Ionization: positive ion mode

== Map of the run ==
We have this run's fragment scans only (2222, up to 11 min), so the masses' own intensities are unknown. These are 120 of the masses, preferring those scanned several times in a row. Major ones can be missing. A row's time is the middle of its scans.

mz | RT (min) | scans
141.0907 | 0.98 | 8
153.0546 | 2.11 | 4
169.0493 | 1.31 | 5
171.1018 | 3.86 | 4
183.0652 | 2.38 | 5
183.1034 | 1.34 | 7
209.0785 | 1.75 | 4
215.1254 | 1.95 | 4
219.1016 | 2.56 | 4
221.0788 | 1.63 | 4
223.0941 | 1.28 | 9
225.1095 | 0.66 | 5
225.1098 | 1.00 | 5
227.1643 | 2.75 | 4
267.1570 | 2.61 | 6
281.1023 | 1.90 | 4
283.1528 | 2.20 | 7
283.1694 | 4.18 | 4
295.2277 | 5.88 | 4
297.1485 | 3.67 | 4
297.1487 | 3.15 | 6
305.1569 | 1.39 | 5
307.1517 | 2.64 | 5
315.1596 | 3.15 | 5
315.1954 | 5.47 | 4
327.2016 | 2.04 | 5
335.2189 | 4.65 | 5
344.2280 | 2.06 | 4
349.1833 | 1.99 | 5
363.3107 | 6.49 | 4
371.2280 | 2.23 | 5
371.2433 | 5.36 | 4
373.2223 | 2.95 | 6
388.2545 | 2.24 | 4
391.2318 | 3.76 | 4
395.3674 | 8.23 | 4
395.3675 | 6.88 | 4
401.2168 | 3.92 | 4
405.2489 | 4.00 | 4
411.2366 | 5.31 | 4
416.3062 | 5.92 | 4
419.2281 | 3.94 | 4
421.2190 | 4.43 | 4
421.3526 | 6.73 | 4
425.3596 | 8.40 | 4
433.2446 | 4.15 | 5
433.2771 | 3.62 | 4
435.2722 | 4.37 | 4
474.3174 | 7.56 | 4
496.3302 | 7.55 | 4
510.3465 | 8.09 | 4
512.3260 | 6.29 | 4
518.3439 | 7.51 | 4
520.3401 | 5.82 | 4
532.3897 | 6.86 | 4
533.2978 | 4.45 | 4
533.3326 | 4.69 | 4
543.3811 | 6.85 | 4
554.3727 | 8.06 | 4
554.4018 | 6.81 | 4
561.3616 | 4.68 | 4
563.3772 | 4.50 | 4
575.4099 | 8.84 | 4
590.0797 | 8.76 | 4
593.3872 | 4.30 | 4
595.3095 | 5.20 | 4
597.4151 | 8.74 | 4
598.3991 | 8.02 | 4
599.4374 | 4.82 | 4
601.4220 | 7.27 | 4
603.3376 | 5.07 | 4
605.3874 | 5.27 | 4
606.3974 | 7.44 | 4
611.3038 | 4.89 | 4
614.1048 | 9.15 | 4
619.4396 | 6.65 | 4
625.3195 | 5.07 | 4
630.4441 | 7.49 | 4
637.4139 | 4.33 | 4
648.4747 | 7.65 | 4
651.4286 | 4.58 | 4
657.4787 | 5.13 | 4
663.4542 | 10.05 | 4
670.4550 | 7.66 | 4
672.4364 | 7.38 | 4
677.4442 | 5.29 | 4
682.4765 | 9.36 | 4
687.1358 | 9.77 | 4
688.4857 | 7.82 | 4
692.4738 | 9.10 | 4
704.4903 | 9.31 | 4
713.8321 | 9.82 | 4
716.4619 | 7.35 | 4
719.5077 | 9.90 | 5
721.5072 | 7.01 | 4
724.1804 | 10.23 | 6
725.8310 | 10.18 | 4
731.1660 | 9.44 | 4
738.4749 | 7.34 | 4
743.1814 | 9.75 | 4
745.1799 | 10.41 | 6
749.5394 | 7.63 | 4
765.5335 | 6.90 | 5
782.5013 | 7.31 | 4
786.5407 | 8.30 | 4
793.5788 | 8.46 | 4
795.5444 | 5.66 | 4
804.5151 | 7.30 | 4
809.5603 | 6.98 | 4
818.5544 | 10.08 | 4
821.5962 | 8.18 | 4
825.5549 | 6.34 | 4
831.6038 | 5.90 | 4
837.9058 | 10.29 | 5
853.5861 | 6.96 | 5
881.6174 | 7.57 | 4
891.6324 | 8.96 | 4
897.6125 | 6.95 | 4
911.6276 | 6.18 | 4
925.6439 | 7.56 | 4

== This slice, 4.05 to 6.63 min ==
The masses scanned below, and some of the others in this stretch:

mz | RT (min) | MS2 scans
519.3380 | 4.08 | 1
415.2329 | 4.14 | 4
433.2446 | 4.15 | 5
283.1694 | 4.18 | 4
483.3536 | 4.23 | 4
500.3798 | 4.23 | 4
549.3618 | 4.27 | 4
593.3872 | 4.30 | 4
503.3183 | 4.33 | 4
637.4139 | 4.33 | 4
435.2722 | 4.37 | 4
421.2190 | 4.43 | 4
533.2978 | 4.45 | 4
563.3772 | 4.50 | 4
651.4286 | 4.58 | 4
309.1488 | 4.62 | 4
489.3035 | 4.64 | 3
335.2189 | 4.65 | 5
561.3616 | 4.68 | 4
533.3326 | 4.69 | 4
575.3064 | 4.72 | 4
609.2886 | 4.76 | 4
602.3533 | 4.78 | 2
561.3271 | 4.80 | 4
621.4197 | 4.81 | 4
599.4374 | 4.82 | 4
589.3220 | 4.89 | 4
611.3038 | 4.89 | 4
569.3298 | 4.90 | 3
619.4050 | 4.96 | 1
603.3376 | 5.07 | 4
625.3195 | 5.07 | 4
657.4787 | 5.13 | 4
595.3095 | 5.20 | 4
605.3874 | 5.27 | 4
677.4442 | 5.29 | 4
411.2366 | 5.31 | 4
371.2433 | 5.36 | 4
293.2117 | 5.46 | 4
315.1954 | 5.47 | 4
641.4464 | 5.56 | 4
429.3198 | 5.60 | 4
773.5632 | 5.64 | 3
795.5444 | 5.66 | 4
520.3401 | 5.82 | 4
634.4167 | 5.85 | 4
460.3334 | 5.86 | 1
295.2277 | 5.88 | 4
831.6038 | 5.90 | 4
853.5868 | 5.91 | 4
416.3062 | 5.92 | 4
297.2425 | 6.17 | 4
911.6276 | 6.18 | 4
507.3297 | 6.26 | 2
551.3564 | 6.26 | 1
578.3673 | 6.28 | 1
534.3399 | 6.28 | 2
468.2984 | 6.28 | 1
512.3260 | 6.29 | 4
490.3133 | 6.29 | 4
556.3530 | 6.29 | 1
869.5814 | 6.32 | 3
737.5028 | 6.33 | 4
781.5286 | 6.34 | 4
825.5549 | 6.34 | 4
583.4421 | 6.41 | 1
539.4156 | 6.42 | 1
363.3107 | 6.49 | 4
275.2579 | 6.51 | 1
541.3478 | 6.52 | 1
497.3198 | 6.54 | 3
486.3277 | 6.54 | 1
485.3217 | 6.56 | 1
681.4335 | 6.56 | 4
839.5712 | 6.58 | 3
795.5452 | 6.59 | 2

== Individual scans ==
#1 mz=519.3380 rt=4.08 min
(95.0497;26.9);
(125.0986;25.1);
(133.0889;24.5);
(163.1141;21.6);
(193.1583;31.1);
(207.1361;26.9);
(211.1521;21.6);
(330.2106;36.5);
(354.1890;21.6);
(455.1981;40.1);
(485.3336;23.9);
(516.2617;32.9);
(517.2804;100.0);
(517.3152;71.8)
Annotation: Low-mass fragments fit 95.0497 C6H7O+.

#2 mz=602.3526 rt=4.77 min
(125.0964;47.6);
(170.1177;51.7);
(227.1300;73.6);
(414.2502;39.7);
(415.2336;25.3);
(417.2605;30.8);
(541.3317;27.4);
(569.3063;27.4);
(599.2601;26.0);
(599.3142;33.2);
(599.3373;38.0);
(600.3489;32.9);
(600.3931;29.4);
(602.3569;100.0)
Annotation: Low-mass fragments fit 170.1177 C9H16NO2+, 125.0964 C8H13O+.

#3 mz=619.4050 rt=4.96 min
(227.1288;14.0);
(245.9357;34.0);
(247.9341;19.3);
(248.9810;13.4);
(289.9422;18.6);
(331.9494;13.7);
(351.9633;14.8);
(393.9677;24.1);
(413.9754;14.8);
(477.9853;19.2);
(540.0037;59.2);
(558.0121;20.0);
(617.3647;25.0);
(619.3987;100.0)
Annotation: Not annotated.

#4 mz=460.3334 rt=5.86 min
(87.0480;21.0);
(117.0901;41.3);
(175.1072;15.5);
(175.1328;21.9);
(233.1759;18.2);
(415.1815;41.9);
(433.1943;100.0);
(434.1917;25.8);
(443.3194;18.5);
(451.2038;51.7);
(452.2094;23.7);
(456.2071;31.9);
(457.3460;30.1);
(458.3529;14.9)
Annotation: Unknown.

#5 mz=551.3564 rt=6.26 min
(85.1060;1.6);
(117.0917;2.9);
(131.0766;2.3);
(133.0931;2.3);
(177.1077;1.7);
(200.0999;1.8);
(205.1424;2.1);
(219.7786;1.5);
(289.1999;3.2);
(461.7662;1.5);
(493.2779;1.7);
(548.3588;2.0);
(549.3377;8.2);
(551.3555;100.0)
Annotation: Best ion formula, uncertain: C29H52NaO8+. This ion alone may not settle the call.

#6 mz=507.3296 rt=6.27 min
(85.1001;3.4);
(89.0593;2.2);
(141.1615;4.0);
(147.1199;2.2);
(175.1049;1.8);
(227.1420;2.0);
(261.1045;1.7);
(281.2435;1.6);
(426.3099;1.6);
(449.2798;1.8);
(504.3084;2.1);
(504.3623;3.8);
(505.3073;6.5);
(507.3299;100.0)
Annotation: Best ion formula, uncertain: C29H47O7+. This scan alone may not settle the call.

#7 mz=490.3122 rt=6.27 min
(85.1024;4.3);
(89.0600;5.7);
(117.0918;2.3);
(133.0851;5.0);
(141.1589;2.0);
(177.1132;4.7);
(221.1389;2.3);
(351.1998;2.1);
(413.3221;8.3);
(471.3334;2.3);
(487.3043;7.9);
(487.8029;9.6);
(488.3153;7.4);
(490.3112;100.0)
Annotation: Low-mass fragments fit 89.0600 C4H9O2+. Commonly read as 89.0600 (polyethylene glycol unit), though other structures fit.

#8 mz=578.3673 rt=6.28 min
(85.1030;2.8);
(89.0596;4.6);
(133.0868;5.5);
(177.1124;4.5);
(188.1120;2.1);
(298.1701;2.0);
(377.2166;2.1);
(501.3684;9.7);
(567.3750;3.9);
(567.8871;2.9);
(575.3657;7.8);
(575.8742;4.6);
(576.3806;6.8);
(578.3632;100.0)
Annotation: Low-mass fragments fit 89.0596 C4H9O2+. Commonly read as 89.0596 (polyethylene glycol unit), though other structures fit.

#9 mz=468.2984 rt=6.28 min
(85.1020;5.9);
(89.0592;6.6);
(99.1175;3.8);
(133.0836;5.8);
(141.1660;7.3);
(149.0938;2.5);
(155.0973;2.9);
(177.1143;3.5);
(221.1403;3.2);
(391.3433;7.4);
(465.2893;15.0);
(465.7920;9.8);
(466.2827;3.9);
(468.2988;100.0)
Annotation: Low-mass fragments fit 99.1175 C7H15+, 89.0592 C4H9O2+. Commonly read as 89.0592 (polyethylene glycol unit), though other structures fit.

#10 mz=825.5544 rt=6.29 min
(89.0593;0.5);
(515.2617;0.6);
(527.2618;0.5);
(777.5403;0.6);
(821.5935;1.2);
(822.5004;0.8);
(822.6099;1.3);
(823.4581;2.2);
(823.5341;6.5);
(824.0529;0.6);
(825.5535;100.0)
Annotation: Best ion formula, uncertain: C40H82NaO15+. This ion alone may not settle the call.

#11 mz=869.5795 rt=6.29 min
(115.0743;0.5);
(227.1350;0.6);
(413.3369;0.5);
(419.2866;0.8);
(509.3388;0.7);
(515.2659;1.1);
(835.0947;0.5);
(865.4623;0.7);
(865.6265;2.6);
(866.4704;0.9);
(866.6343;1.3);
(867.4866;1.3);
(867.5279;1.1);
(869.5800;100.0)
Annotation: Best ion formula, uncertain: C42H86NaO16+. This ion alone may not settle the call.

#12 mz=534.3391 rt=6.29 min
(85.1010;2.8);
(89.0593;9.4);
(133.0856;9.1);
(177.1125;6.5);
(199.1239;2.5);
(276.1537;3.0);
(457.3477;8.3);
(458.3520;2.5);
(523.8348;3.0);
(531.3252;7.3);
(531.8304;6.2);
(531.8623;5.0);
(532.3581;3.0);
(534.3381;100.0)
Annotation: Low-mass fragments fit 89.0593 C4H9O2+, 85.1010 C6H13+. Commonly read as 89.0593 (polyethylene glycol unit), though other structures fit.

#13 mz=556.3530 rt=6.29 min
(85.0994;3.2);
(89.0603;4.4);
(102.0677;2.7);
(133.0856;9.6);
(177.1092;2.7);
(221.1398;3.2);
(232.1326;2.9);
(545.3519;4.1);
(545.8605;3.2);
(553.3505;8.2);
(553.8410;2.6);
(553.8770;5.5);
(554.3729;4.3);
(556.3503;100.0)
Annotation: Low-mass fragments fit 89.0603 C4H9O2+. Commonly read as 89.0603 (polyethylene glycol unit), though other structures fit.

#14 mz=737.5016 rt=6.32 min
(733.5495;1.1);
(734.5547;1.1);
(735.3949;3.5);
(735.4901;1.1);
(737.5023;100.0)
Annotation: Ion formula C36H74NaO13+; adduct and structure open. This ion alone may not settle the call.

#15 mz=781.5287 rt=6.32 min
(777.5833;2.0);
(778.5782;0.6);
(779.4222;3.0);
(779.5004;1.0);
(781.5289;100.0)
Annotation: Best ion formula, uncertain: C38H78NaO14+. This ion alone may not settle the call.

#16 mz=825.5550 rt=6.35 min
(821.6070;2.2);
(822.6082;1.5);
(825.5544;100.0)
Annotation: Best ion formula, uncertain: C40H82NaO15+. This ion alone may not settle the call.

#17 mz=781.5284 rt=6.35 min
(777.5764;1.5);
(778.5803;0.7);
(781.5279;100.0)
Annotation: Best ion formula, uncertain: C38H78NaO14+. This ion alone may not settle the call.

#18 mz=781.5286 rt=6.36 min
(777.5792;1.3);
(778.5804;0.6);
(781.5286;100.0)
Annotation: Best ion formula, uncertain: C38H78NaO14+. This ion alone may not settle the call.

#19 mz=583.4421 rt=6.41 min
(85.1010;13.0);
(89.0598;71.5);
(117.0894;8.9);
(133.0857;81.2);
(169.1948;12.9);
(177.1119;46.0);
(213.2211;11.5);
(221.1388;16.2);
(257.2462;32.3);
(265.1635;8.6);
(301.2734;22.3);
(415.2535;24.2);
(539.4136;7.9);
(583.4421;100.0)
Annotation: [M+H]+ of C30H62O10; a weak lead is Polidocanol, CCCCCCCCCCCCOCCOCCOCCOCCOCCOCCOCCOCCOCCO or something close to it. (p = 0.58).
Fragment ions:
- m/z 583.4421 C30H63O10+ (precursor)
- m/z 539.4136 C28H59O9+ loss of C2H4O
- m/z 415.2535 C18H39O10+
- m/z 301.2734 C18H37O3+
- m/z 265.1635 C12H25O6+
- m/z 221.1388 C10H21O5+
- m/z 213.2211 C14H29O+
- m/z 177.1119 C8H17O4+
- m/z 169.1948 C12H25+
- m/z 133.0857 C6H13O3+
- m/z 89.0598 C4H9O2+
- m/z 85.1010 C6H13+

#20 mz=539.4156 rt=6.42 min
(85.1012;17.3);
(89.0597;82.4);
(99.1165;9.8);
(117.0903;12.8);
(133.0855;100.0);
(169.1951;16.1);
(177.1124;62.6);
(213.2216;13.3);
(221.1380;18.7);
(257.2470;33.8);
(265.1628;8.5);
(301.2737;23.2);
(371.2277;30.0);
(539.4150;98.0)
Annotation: [M+H]+ of C28H58O9; a weak lead is Octaethylene glycol monododecyl ether, CCCCCCCCCCCCOCCOCCOCCOCCOCCOCCOCCOCCO or something close to it. (p = 0.51). Likely class: Organooxygen compounds.
Fragment ions:
- m/z 539.4150 C28H59O9+ (precursor)
- m/z 371.2277 C16H35O9+
- m/z 301.2737 C18H37O3+
- m/z 257.2470 C16H33O2+
- m/z 221.1380 C10H21O5+
- m/z 213.2216 C14H29O+
- m/z 177.1124 C8H17O4+
- m/z 169.1951 C12H25+
- m/z 133.0855 C6H13O3+
- m/z 117.0903 C6H13O2+
- m/z 99.1165 C7H15+
- m/z 89.0597 C4H9O2+
- m/z 85.1012 C6H13+

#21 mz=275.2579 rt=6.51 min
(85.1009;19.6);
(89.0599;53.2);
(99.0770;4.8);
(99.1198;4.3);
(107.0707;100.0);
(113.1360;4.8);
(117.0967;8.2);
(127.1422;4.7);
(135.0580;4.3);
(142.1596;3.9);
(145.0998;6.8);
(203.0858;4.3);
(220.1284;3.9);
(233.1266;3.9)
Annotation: Best ion formula, uncertain: C16H35O3+. This scan alone may not settle the call. (p = 0.69).
Possible structures for C16H34O3 [M+H]+ (probability):
- 2-(2-dodecoxyethoxy)ethanol, CCCCCCCCCCCCOCCOCCO 21%
- not listed 79%
Fragment ions:
- m/z 107.0707 C4H11O3+
- m/z 85.1009 C6H13+

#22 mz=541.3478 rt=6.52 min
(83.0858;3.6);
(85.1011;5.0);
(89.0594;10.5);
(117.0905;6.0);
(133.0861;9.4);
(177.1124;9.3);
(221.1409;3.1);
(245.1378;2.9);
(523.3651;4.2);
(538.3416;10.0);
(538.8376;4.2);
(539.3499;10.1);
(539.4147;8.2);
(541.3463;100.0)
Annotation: Low-mass fragments fit 133.0861 C6H13O3+, 89.0594 C4H9O2+, 85.1011 C6H13+, 83.0858 C6H11+. Commonly read as 133.0861 (polyethylene glycol unit), 89.0594 (polyethylene glycol unit), though other structures fit.

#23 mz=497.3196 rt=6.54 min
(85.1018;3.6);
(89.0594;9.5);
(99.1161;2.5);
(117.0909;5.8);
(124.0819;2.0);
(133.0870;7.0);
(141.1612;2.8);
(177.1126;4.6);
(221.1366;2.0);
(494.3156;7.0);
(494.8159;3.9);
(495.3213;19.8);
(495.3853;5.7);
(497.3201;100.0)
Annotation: Low-mass fragments fit 117.0909 C6H13O2+, 99.1161 C7H15+, 89.0594 C4H9O2+, 85.1018 C6H13+. Commonly read as 89.0594 (polyethylene glycol unit), though other structures fit.

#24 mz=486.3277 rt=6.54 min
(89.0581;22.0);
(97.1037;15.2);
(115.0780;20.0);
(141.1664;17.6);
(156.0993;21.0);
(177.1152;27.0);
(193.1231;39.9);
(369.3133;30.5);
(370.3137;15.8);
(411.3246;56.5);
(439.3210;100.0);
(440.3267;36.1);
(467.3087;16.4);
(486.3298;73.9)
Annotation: Best ion formula, uncertain: C30H45O5+. The selected precursor is its M+1 isotope peak.

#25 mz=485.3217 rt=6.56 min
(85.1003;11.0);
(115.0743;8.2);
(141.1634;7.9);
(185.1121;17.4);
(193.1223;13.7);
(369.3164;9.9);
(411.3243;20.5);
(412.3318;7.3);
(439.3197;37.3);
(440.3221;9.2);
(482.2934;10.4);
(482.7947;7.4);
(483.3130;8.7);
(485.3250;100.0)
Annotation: Best ion formula, uncertain: C28H46NaO5+. This scan alone may not settle the call.

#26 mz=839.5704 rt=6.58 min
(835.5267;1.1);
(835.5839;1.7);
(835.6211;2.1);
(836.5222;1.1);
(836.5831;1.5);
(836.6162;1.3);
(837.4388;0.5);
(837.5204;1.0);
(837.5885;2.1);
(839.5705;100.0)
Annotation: Best ion formula, uncertain: C41H84NaO15+. This ion alone may not settle the call.

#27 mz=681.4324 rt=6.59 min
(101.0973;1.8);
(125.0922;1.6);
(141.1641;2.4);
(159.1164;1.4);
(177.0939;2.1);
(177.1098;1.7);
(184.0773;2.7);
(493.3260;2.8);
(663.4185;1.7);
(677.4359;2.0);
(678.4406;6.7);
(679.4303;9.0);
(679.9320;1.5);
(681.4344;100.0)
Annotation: Low-mass fragments fit 159.1164 C12H15+, 141.1641 C10H21+.

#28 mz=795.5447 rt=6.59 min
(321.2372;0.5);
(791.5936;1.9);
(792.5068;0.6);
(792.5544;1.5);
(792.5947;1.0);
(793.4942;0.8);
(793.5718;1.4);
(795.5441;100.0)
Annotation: Best ion formula, uncertain: C39H80NaO14+. This ion alone may not settle the call.

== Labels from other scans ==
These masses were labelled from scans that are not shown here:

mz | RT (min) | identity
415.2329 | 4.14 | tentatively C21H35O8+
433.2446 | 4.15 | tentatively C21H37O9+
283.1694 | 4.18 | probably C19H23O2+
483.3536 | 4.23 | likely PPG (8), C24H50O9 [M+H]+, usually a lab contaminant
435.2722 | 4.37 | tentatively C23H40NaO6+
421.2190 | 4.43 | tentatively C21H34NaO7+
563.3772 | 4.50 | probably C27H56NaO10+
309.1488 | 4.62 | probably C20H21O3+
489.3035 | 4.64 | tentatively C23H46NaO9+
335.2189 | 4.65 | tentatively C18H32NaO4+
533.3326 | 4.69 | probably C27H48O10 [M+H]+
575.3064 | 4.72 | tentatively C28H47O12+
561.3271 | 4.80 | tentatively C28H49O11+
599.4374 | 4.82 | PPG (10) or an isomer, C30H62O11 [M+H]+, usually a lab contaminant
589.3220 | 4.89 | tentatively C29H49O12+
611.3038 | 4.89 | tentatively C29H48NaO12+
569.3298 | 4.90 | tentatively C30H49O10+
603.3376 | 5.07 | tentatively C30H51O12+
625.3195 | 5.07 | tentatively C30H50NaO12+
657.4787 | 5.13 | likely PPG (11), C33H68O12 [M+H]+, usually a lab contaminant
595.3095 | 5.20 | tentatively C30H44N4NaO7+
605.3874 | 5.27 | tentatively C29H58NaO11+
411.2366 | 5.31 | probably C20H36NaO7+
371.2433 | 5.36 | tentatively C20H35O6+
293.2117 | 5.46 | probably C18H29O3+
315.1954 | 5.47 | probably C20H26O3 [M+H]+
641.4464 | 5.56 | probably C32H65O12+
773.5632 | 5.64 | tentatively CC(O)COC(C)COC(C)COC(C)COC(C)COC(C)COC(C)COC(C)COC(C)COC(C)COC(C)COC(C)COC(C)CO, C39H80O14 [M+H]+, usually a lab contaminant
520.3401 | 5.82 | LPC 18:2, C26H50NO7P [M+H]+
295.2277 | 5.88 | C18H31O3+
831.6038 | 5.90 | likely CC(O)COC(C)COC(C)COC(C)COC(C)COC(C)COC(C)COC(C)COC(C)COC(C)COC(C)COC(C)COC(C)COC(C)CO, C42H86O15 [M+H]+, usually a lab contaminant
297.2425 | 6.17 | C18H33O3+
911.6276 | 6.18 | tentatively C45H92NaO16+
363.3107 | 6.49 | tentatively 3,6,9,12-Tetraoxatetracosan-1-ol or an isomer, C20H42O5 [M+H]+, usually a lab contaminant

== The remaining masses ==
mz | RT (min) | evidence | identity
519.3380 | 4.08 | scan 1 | unknown
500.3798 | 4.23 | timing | probably [M+NH4]+ of the molecule that gives 483.3536 (likely PPG (8)), usually a lab contaminant
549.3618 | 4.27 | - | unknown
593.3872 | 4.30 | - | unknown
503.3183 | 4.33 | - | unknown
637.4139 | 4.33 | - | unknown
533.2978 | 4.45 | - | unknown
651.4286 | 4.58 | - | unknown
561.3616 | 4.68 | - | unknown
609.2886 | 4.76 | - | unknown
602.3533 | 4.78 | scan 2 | unknown
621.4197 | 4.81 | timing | probably [M+Na]+ of the molecule that gives 599.4374 (PPG (10) or an isomer), usually a lab contaminant
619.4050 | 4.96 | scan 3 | unknown
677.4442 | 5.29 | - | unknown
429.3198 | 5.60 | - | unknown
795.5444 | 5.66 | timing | probably [M+Na]+ of the molecule that gives 773.5632 (C39H80O14), usually a lab contaminant
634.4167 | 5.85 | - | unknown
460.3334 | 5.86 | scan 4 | unknown
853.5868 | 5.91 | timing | probably [M+Na]+ of the molecule that gives 831.6038 (C42H86O15), usually a lab contaminant
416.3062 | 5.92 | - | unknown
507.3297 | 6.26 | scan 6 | tentatively C29H47O7+, in a PEG-type series, so probably a contaminant
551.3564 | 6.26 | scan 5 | tentatively C29H52NaO8+, in a PEG-type series, so probably a contaminant
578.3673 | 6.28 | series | likely a PEG-type polymer or detergent, in a series with steps of C2H4O
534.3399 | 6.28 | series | likely a PEG-type polymer or detergent, in a series with steps of C2H4O
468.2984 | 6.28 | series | likely a PEG-type polymer or detergent, in a series with steps of C2H4O
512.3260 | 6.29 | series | likely a PEG-type polymer or detergent, in a series with steps of C2H4O
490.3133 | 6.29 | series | likely a PEG-type polymer or detergent, in a series with steps of C2H4O
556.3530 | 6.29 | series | likely a PEG-type polymer or detergent, in a series with steps of C2H4O
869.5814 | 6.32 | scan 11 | tentatively C42H86NaO16+, in a PEG-type series, so probably a contaminant
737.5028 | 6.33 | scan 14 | probably C36H74NaO13+, in a PEG-type series, so probably a contaminant
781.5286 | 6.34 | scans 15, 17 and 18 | tentatively C38H78NaO14+, in a PEG-type series, so probably a contaminant
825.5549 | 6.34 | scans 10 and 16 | tentatively C40H82NaO15+, in a PEG-type series, so probably a contaminant
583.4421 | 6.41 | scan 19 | tentatively Polidocanol or an isomer, C30H62O10 [M+H]+, usually a lab contaminant
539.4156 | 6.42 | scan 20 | tentatively Octaethylene glycol monododecyl ether or an isomer, C28H58O9 [M+H]+, usually a lab contaminant
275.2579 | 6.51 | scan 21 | tentatively C16H35O3+, in a PEG-type series, so probably a contaminant
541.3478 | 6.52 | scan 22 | unknown
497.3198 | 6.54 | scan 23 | unknown
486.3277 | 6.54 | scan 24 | perhaps an isotope peak of C30H45O5+
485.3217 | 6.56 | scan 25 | tentatively C28H46NaO5+
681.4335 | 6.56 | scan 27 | unknown
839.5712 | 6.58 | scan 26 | tentatively C41H84NaO15+
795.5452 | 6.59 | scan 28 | tentatively C39H80NaO14+

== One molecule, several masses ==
- At 4.23 min, 2 masses probably come from one molecule, likely PPG (8) (C24H50O9), usually a lab contaminant: 483.3536 [M+H]+ and 500.3798 [M+NH4]+.
- At 4.82 min, 2 masses probably come from one molecule, PPG (10) or an isomer (C30H62O11), usually a lab contaminant: 599.4374 [M+H]+ and 621.4197 [M+Na]+.
- At 5.64 min, 2 masses probably come from one molecule, tentatively CC(O)COC(C)COC(C)COC(C)COC(C)COC(C)COC(C)COC(C)COC(C)COC(C)COC(C)COC(C)COC(C)CO (C39H80O14), usually a lab contaminant: 773.5632 [M+H]+ and 795.5444 [M+Na]+.
- At 5.90 min, 2 masses probably come from one molecule, likely CC(O)COC(C)COC(C)COC(C)COC(C)COC(C)COC(C)COC(C)COC(C)COC(C)COC(C)COC(C)COC(C)COC(C)CO (C42H86O15), usually a lab contaminant: 831.6038 [M+H]+ and 853.5868 [M+Na]+.